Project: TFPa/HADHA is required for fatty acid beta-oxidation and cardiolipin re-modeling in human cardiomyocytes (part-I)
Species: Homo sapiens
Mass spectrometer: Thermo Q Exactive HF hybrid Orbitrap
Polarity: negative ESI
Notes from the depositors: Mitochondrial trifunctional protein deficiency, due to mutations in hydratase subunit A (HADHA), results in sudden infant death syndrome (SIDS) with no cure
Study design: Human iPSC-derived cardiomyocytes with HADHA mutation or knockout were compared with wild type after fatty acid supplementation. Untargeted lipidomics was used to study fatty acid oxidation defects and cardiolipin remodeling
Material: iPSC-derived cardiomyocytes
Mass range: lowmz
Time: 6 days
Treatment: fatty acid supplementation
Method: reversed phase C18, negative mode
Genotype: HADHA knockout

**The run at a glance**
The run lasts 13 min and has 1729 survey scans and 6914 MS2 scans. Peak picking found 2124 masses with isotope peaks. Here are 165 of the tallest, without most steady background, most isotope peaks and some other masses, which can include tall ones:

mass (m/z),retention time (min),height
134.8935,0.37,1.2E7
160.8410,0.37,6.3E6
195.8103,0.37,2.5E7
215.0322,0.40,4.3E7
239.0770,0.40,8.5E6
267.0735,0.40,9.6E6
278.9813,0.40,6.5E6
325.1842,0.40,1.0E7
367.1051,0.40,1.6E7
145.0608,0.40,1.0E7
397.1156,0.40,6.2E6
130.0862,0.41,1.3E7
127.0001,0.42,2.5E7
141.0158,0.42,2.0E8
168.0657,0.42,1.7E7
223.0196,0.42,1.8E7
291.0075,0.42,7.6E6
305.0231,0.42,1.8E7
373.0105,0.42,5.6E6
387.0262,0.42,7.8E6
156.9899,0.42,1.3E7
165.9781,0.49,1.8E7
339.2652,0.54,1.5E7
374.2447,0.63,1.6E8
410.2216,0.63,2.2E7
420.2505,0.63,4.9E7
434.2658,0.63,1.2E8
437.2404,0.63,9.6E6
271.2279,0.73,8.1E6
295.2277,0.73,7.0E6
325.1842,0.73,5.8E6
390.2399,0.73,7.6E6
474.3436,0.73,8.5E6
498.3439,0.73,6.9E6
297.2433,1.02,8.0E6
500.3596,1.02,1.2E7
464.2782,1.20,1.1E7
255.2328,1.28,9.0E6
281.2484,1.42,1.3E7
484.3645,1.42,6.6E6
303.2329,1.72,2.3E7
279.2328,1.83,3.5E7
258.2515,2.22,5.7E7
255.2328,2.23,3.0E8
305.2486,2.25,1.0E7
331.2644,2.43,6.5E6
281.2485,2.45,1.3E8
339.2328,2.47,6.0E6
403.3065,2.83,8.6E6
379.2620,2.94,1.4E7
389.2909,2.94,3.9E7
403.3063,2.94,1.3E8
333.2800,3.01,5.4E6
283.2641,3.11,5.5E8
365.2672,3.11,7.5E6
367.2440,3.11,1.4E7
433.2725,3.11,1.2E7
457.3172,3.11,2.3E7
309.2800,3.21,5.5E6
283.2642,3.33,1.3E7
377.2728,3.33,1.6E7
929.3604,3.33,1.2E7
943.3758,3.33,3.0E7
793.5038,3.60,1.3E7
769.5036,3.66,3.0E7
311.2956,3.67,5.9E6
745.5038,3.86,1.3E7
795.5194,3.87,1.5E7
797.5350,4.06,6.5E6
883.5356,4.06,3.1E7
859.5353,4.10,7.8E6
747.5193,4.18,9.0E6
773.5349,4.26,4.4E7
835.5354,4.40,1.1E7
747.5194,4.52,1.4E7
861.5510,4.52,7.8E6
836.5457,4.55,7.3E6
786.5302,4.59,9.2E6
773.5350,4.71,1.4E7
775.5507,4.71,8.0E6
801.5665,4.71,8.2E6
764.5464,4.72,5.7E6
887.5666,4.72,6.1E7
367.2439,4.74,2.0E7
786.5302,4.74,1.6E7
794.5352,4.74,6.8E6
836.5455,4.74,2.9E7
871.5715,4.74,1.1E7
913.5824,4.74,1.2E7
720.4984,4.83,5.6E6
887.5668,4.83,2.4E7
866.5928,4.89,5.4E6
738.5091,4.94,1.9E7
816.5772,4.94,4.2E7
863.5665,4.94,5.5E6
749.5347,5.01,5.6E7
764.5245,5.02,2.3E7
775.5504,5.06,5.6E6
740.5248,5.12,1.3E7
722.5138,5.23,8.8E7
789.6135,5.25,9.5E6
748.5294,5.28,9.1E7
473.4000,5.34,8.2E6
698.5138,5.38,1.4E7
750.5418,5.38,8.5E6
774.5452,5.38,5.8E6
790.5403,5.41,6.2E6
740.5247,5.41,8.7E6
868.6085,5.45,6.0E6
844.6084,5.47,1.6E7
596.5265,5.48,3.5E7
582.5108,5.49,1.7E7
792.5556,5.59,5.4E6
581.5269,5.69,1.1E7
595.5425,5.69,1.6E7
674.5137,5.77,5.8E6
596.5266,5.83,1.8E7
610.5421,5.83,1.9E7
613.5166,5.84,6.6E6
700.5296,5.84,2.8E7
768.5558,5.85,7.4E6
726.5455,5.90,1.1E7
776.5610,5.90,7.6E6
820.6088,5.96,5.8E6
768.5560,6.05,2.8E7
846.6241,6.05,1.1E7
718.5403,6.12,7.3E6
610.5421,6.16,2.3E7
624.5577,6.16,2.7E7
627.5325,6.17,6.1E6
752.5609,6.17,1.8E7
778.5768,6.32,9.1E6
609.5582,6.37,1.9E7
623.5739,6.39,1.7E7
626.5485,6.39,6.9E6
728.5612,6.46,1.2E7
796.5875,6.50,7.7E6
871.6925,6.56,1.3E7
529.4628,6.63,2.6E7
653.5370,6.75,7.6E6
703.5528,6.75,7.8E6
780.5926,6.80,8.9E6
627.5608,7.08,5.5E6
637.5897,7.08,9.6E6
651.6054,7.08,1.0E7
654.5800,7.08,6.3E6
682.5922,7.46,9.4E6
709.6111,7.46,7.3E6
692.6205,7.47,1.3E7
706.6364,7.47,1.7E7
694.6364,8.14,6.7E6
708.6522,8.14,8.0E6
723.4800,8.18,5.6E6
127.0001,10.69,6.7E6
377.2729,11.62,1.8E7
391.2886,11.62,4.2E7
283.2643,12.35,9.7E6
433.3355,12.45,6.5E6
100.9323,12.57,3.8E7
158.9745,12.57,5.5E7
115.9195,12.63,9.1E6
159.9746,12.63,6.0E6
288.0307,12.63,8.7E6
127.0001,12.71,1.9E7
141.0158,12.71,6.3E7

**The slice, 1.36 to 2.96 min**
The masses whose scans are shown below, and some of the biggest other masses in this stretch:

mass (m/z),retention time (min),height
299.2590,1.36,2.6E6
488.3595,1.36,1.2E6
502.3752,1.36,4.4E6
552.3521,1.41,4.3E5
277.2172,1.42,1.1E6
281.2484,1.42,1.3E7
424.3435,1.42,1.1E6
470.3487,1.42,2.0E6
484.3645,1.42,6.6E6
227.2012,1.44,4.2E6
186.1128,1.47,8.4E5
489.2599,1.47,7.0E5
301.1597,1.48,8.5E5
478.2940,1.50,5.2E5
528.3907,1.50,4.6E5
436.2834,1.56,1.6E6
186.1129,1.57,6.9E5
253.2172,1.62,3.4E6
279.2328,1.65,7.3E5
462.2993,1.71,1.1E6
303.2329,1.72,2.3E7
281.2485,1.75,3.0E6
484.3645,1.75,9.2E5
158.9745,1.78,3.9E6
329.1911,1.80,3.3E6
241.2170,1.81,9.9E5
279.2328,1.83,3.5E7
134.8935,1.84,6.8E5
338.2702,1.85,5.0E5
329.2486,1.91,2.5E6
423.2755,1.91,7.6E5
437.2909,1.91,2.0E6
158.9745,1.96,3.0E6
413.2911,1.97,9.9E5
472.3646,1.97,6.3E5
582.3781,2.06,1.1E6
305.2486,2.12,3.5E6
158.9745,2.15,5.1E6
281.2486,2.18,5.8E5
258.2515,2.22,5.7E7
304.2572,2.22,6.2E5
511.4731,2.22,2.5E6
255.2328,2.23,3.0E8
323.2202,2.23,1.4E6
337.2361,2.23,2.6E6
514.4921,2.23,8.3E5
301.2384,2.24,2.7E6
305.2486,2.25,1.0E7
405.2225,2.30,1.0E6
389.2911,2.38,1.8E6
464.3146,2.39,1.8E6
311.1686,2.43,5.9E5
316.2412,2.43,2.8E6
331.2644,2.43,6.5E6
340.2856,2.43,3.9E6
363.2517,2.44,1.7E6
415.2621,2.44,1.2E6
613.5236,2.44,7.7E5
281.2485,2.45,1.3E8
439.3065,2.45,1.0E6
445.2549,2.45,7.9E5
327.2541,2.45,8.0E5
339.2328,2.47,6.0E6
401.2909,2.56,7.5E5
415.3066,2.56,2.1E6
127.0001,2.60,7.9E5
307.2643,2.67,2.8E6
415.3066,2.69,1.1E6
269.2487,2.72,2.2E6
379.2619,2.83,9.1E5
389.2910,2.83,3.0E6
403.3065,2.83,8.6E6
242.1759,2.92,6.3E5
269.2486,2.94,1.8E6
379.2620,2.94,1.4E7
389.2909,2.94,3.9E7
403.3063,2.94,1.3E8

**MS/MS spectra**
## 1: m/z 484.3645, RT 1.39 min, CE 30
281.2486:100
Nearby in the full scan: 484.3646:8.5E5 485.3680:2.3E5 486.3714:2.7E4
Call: Tentative composition C27H50NO6-. Confidence 0.78.
Fragment ions: 281.2486: C18H33O2-

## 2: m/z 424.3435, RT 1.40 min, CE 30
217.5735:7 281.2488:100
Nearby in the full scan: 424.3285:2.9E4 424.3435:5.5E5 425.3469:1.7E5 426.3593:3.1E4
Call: Comes out with scan 1, and together they fit one molecule, C25H47NO4, as [M+CH3COO]- there and [M-H]- here. So this ion is probably C25H46NO4-.
Fragment ions: 281.2488: C18H33O2-

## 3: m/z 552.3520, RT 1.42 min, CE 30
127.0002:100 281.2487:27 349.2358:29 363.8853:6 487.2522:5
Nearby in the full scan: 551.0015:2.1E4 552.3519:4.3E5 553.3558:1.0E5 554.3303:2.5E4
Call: Tentative composition C28H51NNaO8-. This ion alone may not settle the call.

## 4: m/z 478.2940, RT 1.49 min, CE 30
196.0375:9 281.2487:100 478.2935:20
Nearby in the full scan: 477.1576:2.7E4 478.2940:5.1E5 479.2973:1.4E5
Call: lysophosphatidylethanolamine; LPE 18:1; C23H46NO7P; [M-H]-. The chain is known only by its carbons and double bonds.
Fragment ions: 196.0375: C5H11NO5P- | 281.2487: C18H33O2- | 478.2935: C23H45NO7P- (precursor)

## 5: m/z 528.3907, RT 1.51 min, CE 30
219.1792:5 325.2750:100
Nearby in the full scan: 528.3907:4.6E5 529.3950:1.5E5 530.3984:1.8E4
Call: Ranked ion formulas (unconfirmed): C29H54NO7-, score 0.74.

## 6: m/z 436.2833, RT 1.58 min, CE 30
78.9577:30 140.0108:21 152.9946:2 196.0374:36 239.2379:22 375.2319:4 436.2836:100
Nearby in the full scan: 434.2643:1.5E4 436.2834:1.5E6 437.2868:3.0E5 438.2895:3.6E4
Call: Ion formula C21H43NO6P-; adduct and structure open. Confidence 1.00.
Fragment ions: 140.0108: C2H7NO4P- | 196.0374: C5H11NO5P- | 239.2379: C16H31O- | 436.2836: C21H43NO6P- (precursor)

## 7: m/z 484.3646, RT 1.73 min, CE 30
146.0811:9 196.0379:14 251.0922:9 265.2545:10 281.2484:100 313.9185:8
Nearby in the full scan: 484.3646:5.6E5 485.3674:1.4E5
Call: Ion formula C27H50NO6-; adduct and structure open. This scan alone may not settle the call. Confidence 0.92.
Fragment ions: 196.0379: C9H8O5-• | 251.0922: C13H15O5- | 265.2545: C18H33O- | 281.2484: C18H33O2-

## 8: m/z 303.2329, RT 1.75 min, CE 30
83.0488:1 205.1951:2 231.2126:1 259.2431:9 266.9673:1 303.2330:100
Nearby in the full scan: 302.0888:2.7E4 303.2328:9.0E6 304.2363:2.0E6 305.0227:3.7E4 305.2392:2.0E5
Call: Ion C20H31O2-, likely [M-H]- of C20H32O2; structure open. Confidence 0.97.
Fragment ions: 231.2126: C17H27- (loss of C3H4O2) | 259.2431: C19H31- (loss of CO2) | 303.2330: C20H31O2- (precursor)

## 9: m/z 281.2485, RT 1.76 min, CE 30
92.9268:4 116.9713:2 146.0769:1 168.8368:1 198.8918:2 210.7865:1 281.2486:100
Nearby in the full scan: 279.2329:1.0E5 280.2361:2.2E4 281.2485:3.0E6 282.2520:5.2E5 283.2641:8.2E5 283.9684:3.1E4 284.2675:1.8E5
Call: Tentative composition C18H33O2-.

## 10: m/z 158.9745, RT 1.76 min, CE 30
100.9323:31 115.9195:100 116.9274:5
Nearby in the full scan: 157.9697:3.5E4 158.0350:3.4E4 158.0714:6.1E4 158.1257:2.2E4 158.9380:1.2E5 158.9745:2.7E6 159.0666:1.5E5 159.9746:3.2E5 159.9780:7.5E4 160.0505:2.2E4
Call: Likely inorganic or metal-containing ion. Confidence 0.80.

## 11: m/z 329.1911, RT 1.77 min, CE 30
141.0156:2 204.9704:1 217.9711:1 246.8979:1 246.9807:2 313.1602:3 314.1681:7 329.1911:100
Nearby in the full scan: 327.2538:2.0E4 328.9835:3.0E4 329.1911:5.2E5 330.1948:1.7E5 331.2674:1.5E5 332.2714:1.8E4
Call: Ranked ion formulas (unconfirmed): C24H25O-, score 0.65. Top candidate: [M-H]- of C24H26O.

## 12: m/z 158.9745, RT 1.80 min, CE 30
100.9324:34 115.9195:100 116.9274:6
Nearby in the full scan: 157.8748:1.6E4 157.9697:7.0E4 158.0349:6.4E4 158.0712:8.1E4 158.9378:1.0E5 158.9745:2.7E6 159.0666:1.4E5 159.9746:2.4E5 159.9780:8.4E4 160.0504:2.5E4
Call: Likely inorganic or metal-containing ion. Confidence 0.80.

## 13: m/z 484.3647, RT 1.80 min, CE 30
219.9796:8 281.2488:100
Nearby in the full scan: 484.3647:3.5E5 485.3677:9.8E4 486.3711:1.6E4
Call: Ion formula C27H50NO6-; adduct and structure open. Confidence 0.91.
Fragment ions: 281.2488: C18H33O2-

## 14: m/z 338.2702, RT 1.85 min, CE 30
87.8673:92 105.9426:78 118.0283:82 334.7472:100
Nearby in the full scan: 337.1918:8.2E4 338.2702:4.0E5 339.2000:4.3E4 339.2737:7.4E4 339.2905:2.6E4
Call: Tentative composition C20H36NO3-. Much of the strong signal is not assigned to this ion.

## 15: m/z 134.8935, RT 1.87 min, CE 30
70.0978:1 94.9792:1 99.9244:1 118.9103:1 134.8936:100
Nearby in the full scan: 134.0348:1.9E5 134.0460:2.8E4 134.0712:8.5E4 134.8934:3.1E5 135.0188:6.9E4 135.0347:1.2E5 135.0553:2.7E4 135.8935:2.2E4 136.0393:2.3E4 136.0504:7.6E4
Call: Likely inorganic or metal-containing ion. Confidence 0.65.

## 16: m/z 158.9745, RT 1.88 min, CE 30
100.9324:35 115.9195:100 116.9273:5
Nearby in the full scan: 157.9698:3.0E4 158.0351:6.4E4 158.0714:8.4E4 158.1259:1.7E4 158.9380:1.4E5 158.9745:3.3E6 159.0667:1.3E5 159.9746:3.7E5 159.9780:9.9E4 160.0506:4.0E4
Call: Likely inorganic or metal-containing ion. Confidence 0.80.

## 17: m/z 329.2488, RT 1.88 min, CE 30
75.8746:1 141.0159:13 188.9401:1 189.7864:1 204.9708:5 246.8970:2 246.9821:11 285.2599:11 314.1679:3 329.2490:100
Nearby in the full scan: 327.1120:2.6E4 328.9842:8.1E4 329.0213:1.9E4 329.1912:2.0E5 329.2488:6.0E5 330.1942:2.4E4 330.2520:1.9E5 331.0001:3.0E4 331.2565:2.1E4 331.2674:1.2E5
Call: Tentative composition C22H33O2-.

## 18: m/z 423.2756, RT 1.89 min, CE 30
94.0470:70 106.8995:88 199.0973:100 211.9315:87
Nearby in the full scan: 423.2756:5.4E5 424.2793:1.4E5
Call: Ion formula C24H39O6-; adduct and structure open. Much of the strong signal is not assigned to this ion.

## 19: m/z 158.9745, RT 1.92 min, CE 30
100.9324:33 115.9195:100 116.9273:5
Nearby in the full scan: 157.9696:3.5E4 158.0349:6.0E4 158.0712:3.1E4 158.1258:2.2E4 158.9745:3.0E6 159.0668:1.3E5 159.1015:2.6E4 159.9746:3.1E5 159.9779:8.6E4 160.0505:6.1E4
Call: Likely inorganic or metal-containing ion. Confidence 0.80.

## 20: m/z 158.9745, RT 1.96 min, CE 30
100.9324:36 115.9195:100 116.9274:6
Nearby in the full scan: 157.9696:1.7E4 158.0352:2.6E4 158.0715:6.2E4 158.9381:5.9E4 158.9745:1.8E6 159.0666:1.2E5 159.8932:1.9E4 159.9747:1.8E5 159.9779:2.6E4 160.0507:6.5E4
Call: Likely inorganic or metal-containing ion. Confidence 0.80.

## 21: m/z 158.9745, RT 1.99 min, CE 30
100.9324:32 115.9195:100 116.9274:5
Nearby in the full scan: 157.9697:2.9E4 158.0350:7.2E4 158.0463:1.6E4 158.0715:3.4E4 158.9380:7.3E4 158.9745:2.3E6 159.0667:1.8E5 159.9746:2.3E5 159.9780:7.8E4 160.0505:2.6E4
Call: Likely inorganic or metal-containing ion. Confidence 0.80.

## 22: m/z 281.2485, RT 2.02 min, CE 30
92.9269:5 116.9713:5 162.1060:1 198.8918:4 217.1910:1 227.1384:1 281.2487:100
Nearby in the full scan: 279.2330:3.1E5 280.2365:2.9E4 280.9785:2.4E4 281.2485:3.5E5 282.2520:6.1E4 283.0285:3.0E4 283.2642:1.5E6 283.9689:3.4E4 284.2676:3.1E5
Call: Tentative composition C18H33O2-.

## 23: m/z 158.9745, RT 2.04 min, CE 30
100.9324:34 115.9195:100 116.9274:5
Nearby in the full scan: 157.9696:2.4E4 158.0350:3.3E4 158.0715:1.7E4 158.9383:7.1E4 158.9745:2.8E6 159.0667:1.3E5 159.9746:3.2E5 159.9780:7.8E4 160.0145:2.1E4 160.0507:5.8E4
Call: Likely inorganic or metal-containing ion. Confidence 0.80.

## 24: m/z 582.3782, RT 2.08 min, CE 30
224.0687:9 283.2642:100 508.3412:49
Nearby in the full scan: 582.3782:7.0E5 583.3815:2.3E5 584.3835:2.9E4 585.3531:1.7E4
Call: [M+CH3COO]- of LPC 18:0, C26H54NO7P; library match, given at the level the spectrum supports.
Fragment ions: 224.0687: C7H15NO5P- | 283.2642: C18H35O2- | 508.3412: C25H51NO7P- (loss of C3H6O2)

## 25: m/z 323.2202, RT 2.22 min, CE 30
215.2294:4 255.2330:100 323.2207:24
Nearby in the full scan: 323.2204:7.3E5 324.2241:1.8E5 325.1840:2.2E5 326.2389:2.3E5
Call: Ion formula C17H32NaO4-; adduct and structure open. This ion alone may not settle the call. Confidence 0.95.
Fragment ions: 255.2330: C16H31O2- (loss of CHNaO2) | 323.2207: C17H32NaO4- (precursor)

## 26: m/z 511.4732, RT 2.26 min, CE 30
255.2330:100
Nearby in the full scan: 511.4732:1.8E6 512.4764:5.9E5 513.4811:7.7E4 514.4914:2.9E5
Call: Ion formula C32H63O4-; adduct and structure open. Confidence 0.94.
Fragment ions: 255.2330: C16H31O2-

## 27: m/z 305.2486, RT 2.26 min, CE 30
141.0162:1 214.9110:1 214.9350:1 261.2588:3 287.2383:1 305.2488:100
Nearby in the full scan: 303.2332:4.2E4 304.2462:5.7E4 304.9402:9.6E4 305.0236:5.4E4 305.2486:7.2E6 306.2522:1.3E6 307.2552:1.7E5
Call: Ion C20H33O2-, likely [M-H]- of C20H34O2; structure open. Confidence 0.87.
Fragment ions: 261.2588: C19H33- (loss of CO2) | 287.2383: C20H31O- (loss of H2O) | 305.2488: C20H33O2- (precursor)

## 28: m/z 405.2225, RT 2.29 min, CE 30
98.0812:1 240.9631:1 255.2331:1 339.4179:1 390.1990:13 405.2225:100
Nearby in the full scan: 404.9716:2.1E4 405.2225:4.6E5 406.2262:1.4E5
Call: Ranked ion formulas (unconfirmed): C22H33N2O3S-, score 0.48.

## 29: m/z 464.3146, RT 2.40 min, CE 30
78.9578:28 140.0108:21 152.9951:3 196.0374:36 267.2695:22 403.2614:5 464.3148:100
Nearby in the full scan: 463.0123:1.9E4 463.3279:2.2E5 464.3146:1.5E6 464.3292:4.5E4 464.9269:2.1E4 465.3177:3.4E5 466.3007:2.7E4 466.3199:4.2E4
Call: Ion formula C23H47NO6P-; adduct and structure open. Confidence 1.00.
Fragment ions: 140.0108: C2H7NO4P- | 152.9951: C3H6O5P- | 196.0374: C5H11NO5P- | 267.2695: C18H35O- | 403.2614: C21H40O5P- (loss of C2H7NO) | 464.3148: C23H47NO6P- (precursor)

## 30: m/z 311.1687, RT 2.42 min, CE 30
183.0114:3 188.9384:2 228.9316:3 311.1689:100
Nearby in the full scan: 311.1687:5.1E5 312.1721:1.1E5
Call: Tentative composition C17H27O3S-.

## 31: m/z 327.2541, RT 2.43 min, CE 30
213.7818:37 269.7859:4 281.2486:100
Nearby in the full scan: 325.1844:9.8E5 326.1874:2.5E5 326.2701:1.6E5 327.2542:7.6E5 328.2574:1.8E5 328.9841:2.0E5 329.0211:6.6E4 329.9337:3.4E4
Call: Ion formula C19H35O4-; adduct and structure open. Confidence 0.92.
Fragment ions: 281.2486: C18H33O2- (loss of CH2O2)

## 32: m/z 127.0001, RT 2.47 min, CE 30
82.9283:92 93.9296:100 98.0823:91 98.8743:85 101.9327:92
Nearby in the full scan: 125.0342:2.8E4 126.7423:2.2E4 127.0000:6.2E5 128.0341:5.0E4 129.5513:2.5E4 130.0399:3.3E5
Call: Likely inorganic or metal-containing ion. Confidence 0.65.

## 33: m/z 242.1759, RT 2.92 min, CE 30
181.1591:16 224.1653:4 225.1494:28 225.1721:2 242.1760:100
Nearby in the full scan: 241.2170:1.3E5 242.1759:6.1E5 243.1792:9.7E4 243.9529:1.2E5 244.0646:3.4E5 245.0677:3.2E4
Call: Ion C13H24NO3-, likely [M-H]- of C13H25NO3; structure open. Confidence 1.00. Likely class: Fatty Acyls.
Possible structures for C13H25NO3 [M-H]- (probability): 13-amino-13-oxotridecanoic acid, NC(=O)CCCCCCCCCCCC(=O)O (in silico) 0.17 | none of these 0.83
Fragment ions: 181.1591: C12H21O- (loss of CH3NO2) | 224.1653: C13H22NO2- (loss of H2O) | 225.1494: C13H21O3- (loss of NH3) | 242.1760: C13H24NO3- (precursor)

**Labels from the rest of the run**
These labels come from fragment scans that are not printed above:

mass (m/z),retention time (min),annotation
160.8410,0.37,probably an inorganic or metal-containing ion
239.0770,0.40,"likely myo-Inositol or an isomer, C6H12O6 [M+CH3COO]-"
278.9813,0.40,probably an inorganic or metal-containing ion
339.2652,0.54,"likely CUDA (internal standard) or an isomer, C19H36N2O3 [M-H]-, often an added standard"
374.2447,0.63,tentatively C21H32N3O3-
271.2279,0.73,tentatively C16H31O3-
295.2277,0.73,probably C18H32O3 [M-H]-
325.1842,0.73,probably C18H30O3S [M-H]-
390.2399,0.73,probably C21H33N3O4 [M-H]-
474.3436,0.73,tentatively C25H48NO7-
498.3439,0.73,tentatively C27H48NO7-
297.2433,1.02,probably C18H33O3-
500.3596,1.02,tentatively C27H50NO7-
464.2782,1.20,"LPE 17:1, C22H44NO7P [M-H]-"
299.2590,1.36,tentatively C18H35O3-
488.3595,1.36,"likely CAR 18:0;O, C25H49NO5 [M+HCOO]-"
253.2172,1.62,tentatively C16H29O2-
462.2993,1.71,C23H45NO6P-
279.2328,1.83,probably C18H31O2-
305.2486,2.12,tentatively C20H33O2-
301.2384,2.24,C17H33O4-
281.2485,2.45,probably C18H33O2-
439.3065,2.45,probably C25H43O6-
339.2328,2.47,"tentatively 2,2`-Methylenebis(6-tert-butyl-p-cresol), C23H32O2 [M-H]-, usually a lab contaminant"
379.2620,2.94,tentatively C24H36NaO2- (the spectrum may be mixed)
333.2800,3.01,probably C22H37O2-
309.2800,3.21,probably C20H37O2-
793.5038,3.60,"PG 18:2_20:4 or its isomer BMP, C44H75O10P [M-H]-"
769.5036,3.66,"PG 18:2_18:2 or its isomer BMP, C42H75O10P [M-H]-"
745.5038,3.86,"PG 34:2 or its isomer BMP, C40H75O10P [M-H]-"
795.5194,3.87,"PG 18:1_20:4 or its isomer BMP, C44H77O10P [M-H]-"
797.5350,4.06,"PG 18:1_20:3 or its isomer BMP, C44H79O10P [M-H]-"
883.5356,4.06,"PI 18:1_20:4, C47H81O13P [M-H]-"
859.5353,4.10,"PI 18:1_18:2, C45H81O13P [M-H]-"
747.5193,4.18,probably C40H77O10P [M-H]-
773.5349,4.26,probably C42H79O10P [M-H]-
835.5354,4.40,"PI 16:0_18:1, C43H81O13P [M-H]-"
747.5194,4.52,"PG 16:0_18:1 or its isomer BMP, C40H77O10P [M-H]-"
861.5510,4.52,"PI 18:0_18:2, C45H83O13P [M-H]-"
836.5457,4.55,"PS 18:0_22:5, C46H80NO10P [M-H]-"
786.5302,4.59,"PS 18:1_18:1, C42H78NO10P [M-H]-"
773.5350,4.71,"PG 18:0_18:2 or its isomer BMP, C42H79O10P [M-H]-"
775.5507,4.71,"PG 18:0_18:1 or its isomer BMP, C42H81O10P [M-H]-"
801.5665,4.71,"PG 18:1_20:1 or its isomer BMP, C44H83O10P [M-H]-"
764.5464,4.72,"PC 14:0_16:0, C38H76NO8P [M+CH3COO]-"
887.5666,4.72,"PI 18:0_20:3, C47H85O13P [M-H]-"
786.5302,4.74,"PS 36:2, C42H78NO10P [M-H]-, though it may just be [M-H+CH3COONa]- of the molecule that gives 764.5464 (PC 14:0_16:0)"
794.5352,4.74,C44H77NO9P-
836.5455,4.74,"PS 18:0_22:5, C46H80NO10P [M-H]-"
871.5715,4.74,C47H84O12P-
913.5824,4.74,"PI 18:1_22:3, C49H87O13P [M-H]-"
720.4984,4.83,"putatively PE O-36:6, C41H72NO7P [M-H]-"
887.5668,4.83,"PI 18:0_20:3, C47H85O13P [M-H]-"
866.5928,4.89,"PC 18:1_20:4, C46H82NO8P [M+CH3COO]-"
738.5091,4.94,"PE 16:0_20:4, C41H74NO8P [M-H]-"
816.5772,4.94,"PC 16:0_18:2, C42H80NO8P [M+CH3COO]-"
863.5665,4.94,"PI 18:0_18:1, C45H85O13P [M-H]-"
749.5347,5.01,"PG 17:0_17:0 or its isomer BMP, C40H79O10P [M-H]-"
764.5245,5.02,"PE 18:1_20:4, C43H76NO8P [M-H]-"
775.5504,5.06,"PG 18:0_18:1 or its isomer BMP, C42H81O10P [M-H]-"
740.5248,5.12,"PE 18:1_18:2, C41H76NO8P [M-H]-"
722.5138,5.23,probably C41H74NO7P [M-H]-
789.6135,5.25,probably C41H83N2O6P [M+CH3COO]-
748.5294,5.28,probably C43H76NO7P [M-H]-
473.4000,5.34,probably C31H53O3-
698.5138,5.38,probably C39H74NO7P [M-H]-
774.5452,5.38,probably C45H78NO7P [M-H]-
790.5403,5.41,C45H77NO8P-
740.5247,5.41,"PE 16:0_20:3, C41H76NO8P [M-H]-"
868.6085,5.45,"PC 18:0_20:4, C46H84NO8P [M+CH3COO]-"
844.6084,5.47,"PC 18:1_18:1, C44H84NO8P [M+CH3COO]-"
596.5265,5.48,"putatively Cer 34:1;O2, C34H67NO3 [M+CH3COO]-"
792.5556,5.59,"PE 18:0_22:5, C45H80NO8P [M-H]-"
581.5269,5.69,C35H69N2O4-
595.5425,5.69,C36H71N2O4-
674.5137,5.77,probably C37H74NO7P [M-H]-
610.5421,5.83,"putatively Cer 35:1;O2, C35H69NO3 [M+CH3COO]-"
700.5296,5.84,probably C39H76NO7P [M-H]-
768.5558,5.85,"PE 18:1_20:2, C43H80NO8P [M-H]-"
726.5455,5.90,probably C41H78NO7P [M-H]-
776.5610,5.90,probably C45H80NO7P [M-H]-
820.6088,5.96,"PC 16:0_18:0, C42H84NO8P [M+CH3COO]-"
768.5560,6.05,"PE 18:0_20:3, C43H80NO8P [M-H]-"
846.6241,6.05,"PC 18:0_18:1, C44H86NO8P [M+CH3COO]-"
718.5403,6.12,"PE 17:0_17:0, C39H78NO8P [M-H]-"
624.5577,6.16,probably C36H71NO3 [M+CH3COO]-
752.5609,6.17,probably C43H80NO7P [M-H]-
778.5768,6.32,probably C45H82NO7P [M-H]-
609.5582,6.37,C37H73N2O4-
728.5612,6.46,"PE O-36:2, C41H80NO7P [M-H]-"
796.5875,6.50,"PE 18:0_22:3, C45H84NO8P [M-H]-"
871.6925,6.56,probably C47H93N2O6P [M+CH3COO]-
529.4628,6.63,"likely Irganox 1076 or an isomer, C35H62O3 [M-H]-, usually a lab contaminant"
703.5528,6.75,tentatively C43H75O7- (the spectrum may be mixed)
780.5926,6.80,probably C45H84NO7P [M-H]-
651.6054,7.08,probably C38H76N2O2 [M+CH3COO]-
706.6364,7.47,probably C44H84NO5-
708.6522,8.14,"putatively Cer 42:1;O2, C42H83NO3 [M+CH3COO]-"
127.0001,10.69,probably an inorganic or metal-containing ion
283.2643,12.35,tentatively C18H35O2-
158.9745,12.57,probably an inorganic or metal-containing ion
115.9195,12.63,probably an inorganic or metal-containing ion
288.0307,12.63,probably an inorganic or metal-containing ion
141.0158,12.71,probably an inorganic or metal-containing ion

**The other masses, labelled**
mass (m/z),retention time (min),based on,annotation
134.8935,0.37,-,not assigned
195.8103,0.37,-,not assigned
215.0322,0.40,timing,probably [M+Cl]- of the molecule that gives 239.0770 (likely myo-Inositol or an isomer)
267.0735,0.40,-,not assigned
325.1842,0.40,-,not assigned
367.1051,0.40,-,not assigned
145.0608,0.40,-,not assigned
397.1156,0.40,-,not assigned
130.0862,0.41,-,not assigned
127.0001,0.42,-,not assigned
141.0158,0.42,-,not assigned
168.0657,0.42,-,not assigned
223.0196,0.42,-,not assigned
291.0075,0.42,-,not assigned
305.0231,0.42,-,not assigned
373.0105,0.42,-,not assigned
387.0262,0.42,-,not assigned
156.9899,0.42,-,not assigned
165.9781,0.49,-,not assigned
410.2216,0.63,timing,probably [M+Cl]- of the molecule that gives 374.2447 (tentatively C21H33N3O3)
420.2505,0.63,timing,probably [M+HCOO]- of the molecule that gives 374.2447 (tentatively C21H33N3O3)
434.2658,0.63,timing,probably [M+CH3COO]- of the molecule that gives 374.2447 (tentatively C21H33N3O3)
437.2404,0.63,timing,probably [M+NO3]- of the molecule that gives 374.2447 (tentatively C21H33N3O3)
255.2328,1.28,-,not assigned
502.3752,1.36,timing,probably [M+CH3COO]- of the molecule that gives 488.3595 (likely CAR 18:0;O)
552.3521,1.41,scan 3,tentatively C28H51NNaO8-
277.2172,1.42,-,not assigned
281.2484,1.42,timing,probably an in-source fragment of the molecule that gives 484.3645 (tentatively C25H47NO4)
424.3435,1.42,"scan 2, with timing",probably [M-H]- of the molecule that gives 484.3645 (tentatively C25H47NO4)
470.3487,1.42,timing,probably [M+HCOO]- of the molecule that gives 484.3645 (tentatively C25H47NO4)
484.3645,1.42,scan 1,"tentatively C27H50NO6-, which with 424.3435, 470.3487 and 281.2484 fits [M+CH3COO]- of C25H47NO4"
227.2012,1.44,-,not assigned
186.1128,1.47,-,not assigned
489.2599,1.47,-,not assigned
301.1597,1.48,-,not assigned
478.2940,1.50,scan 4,"LPE 18:1, C23H46NO7P [M-H]-"
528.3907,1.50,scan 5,not assigned
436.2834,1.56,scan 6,C21H43NO6P-
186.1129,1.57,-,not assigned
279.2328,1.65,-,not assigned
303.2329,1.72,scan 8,probably C20H32O2 [M-H]-
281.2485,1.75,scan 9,tentatively C18H33O2-
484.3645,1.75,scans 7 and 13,probably C27H50NO6-
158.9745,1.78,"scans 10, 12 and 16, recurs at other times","probably an inorganic or metal-containing ion (perhaps background, or a peak's tail)"
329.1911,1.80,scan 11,not assigned
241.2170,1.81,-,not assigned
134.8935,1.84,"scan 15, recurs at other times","probably an inorganic or metal-containing ion (perhaps background, or a peak's tail)"
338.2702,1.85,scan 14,tentatively C20H36NO3- (the spectrum may be mixed)
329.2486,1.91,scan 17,tentatively C22H33O2-
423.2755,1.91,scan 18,probably C24H39O6- (the spectrum may be mixed)
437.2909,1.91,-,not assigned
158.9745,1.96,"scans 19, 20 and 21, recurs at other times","probably an inorganic or metal-containing ion (perhaps background, or a peak's tail)"
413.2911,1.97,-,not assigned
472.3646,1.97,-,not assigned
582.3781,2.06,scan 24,"putatively LPC 18:0, C26H54NO7P [M+CH3COO]-"
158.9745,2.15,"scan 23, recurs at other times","probably an inorganic or metal-containing ion (perhaps background, or a peak's tail)"
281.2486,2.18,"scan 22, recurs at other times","tentatively C18H33O2- (perhaps background, or a peak's tail)"
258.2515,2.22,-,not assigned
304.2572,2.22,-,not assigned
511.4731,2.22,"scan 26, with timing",probably [2M-H]- of the molecule that gives 301.2384 (C16H32O2)
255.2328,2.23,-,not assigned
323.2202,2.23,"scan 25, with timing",probably [M-H+HCOONa]- of the molecule that gives 301.2384 (C16H32O2)
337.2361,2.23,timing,probably [M-H+CH3COONa]- of the molecule that gives 301.2384 (C16H32O2)
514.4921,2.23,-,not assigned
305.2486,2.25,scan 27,probably C20H34O2 [M-H]-
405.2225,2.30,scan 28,not assigned
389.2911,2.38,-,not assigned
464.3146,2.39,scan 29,C23H47NO6P-
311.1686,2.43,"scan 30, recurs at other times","tentatively C17H27O3S- (perhaps background, or a peak's tail)"
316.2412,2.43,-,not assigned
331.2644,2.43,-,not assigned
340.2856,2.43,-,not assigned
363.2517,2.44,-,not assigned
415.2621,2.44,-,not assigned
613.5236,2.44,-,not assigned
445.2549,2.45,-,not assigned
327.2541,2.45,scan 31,C19H35O4-
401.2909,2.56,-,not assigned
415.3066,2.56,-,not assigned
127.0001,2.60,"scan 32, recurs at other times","probably an inorganic or metal-containing ion (perhaps background, or a peak's tail)"
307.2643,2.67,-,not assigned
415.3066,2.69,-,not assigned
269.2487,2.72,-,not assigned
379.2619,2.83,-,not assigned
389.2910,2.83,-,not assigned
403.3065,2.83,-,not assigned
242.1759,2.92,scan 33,probably C13H25NO3 [M-H]-
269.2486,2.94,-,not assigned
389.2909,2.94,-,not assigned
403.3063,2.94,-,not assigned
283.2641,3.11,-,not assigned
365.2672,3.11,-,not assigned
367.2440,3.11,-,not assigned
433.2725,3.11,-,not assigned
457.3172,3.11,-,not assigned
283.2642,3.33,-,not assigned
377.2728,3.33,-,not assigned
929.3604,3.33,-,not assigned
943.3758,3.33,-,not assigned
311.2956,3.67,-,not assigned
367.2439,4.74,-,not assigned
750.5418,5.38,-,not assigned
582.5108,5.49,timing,probably [M+HCOO]- of the molecule that gives 596.5265 (putatively Cer 34:1;O2)
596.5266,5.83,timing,probably [M+HCOO]- of the molecule that gives 610.5421 (putatively Cer 35:1;O2)
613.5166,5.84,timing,probably [M+NO3]- of the molecule that gives 610.5421 (putatively Cer 35:1;O2)
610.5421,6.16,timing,probably [M+HCOO]- of the molecule that gives 624.5577 (C36H71NO3)
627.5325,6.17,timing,probably [M+NO3]- of the molecule that gives 624.5577 (C36H71NO3)
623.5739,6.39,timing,probably [M+CH3COO]- of the molecule that gives 609.5582 (C36H72N2O2)
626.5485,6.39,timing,probably [M+NO3]- of the molecule that gives 609.5582 (C36H72N2O2)
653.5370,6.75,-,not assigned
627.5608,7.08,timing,probably [M+Cl]- of the molecule that gives 651.6054 (C38H76N2O2)
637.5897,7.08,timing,probably [M+HCOO]- of the molecule that gives 651.6054 (C38H76N2O2)
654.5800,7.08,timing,probably [M+NO3]- of the molecule that gives 651.6054 (C38H76N2O2)
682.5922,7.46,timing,probably [M+Cl]- of the molecule that gives 706.6364 (C42H81NO3)
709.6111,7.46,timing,probably [M+NO3]- of the molecule that gives 706.6364 (C42H81NO3)
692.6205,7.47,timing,probably [M+HCOO]- of the molecule that gives 706.6364 (C42H81NO3)
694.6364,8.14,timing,probably [M+HCOO]- of the molecule that gives 708.6522 (putatively Cer 42:1;O2)
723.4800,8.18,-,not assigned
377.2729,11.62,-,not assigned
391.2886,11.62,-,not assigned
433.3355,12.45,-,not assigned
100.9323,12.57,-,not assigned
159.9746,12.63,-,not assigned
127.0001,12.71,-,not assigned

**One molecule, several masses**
- At 0.40 min, 2 masses probably come from one molecule, likely myo-Inositol or an isomer (C6H12O6): 239.0770 [M+CH3COO]- and 215.0322 [M+Cl]-.
- At 0.63 min, 5 masses probably come from one molecule, C21H33N3O3: 374.2447 [M-H]-, 420.2505 [M+HCOO]-, 434.2658 [M+CH3COO]-, 410.2216 [M+Cl]- and 437.2404 [M+NO3]-.
- At 1.36 min, 2 masses probably come from one molecule, likely CAR 18:0;O (C25H49NO5): 488.3595 [M+HCOO]- and 502.3752 [M+CH3COO]-.
- At 1.42 min, 4 masses probably come from one molecule, C25H47NO4: 484.3645 [M+CH3COO]-, 424.3435 [M-H]-, 470.3487 [M+HCOO]- and 281.2484 fragment.
- At 2.24 min, 4 masses probably come from one molecule, C16H32O2: 301.2384 [M+HCOO]-, 323.2202 [M-H+HCOONa]-, 337.2361 [M-H+CH3COONa]- and 511.4731 [2M-H]-.
- At 5.48 min, 2 masses probably come from one molecule, putatively Cer 34:1;O2 (C34H67NO3): 596.5265 [M+CH3COO]- and 582.5108 [M+HCOO]-.
- At 5.83 min, 3 masses probably come from one molecule, putatively Cer 35:1;O2 (C35H69NO3): 610.5421 [M+CH3COO]-, 596.5266 [M+HCOO]- and 613.5166 [M+NO3]-.
- At 6.16 min, 3 masses probably come from one molecule, C36H71NO3: 624.5577 [M+CH3COO]-, 610.5421 [M+HCOO]- and 627.5325 [M+NO3]-.
- At 6.37 min, 3 masses probably come from one molecule, C36H72N2O2: 609.5582 [M+HCOO]-, 623.5739 [M+CH3COO]- and 626.5485 [M+NO3]-.
- At 7.08 min, 4 masses probably come from one molecule, C38H76N2O2: 651.6054 [M+CH3COO]-, 637.5897 [M+HCOO]-, 627.5608 [M+Cl]- and 654.5800 [M+NO3]-.
- At 7.47 min, 4 masses probably come from one molecule, C42H81NO3: 706.6364 [M+CH3COO]-, 692.6205 [M+HCOO]-, 682.5922 [M+Cl]- and 709.6111 [M+NO3]-.
- At 8.14 min, 2 masses probably come from one molecule, putatively Cer 42:1;O2 (C42H83NO3): 708.6522 [M+CH3COO]- and 694.6364 [M+HCOO]-.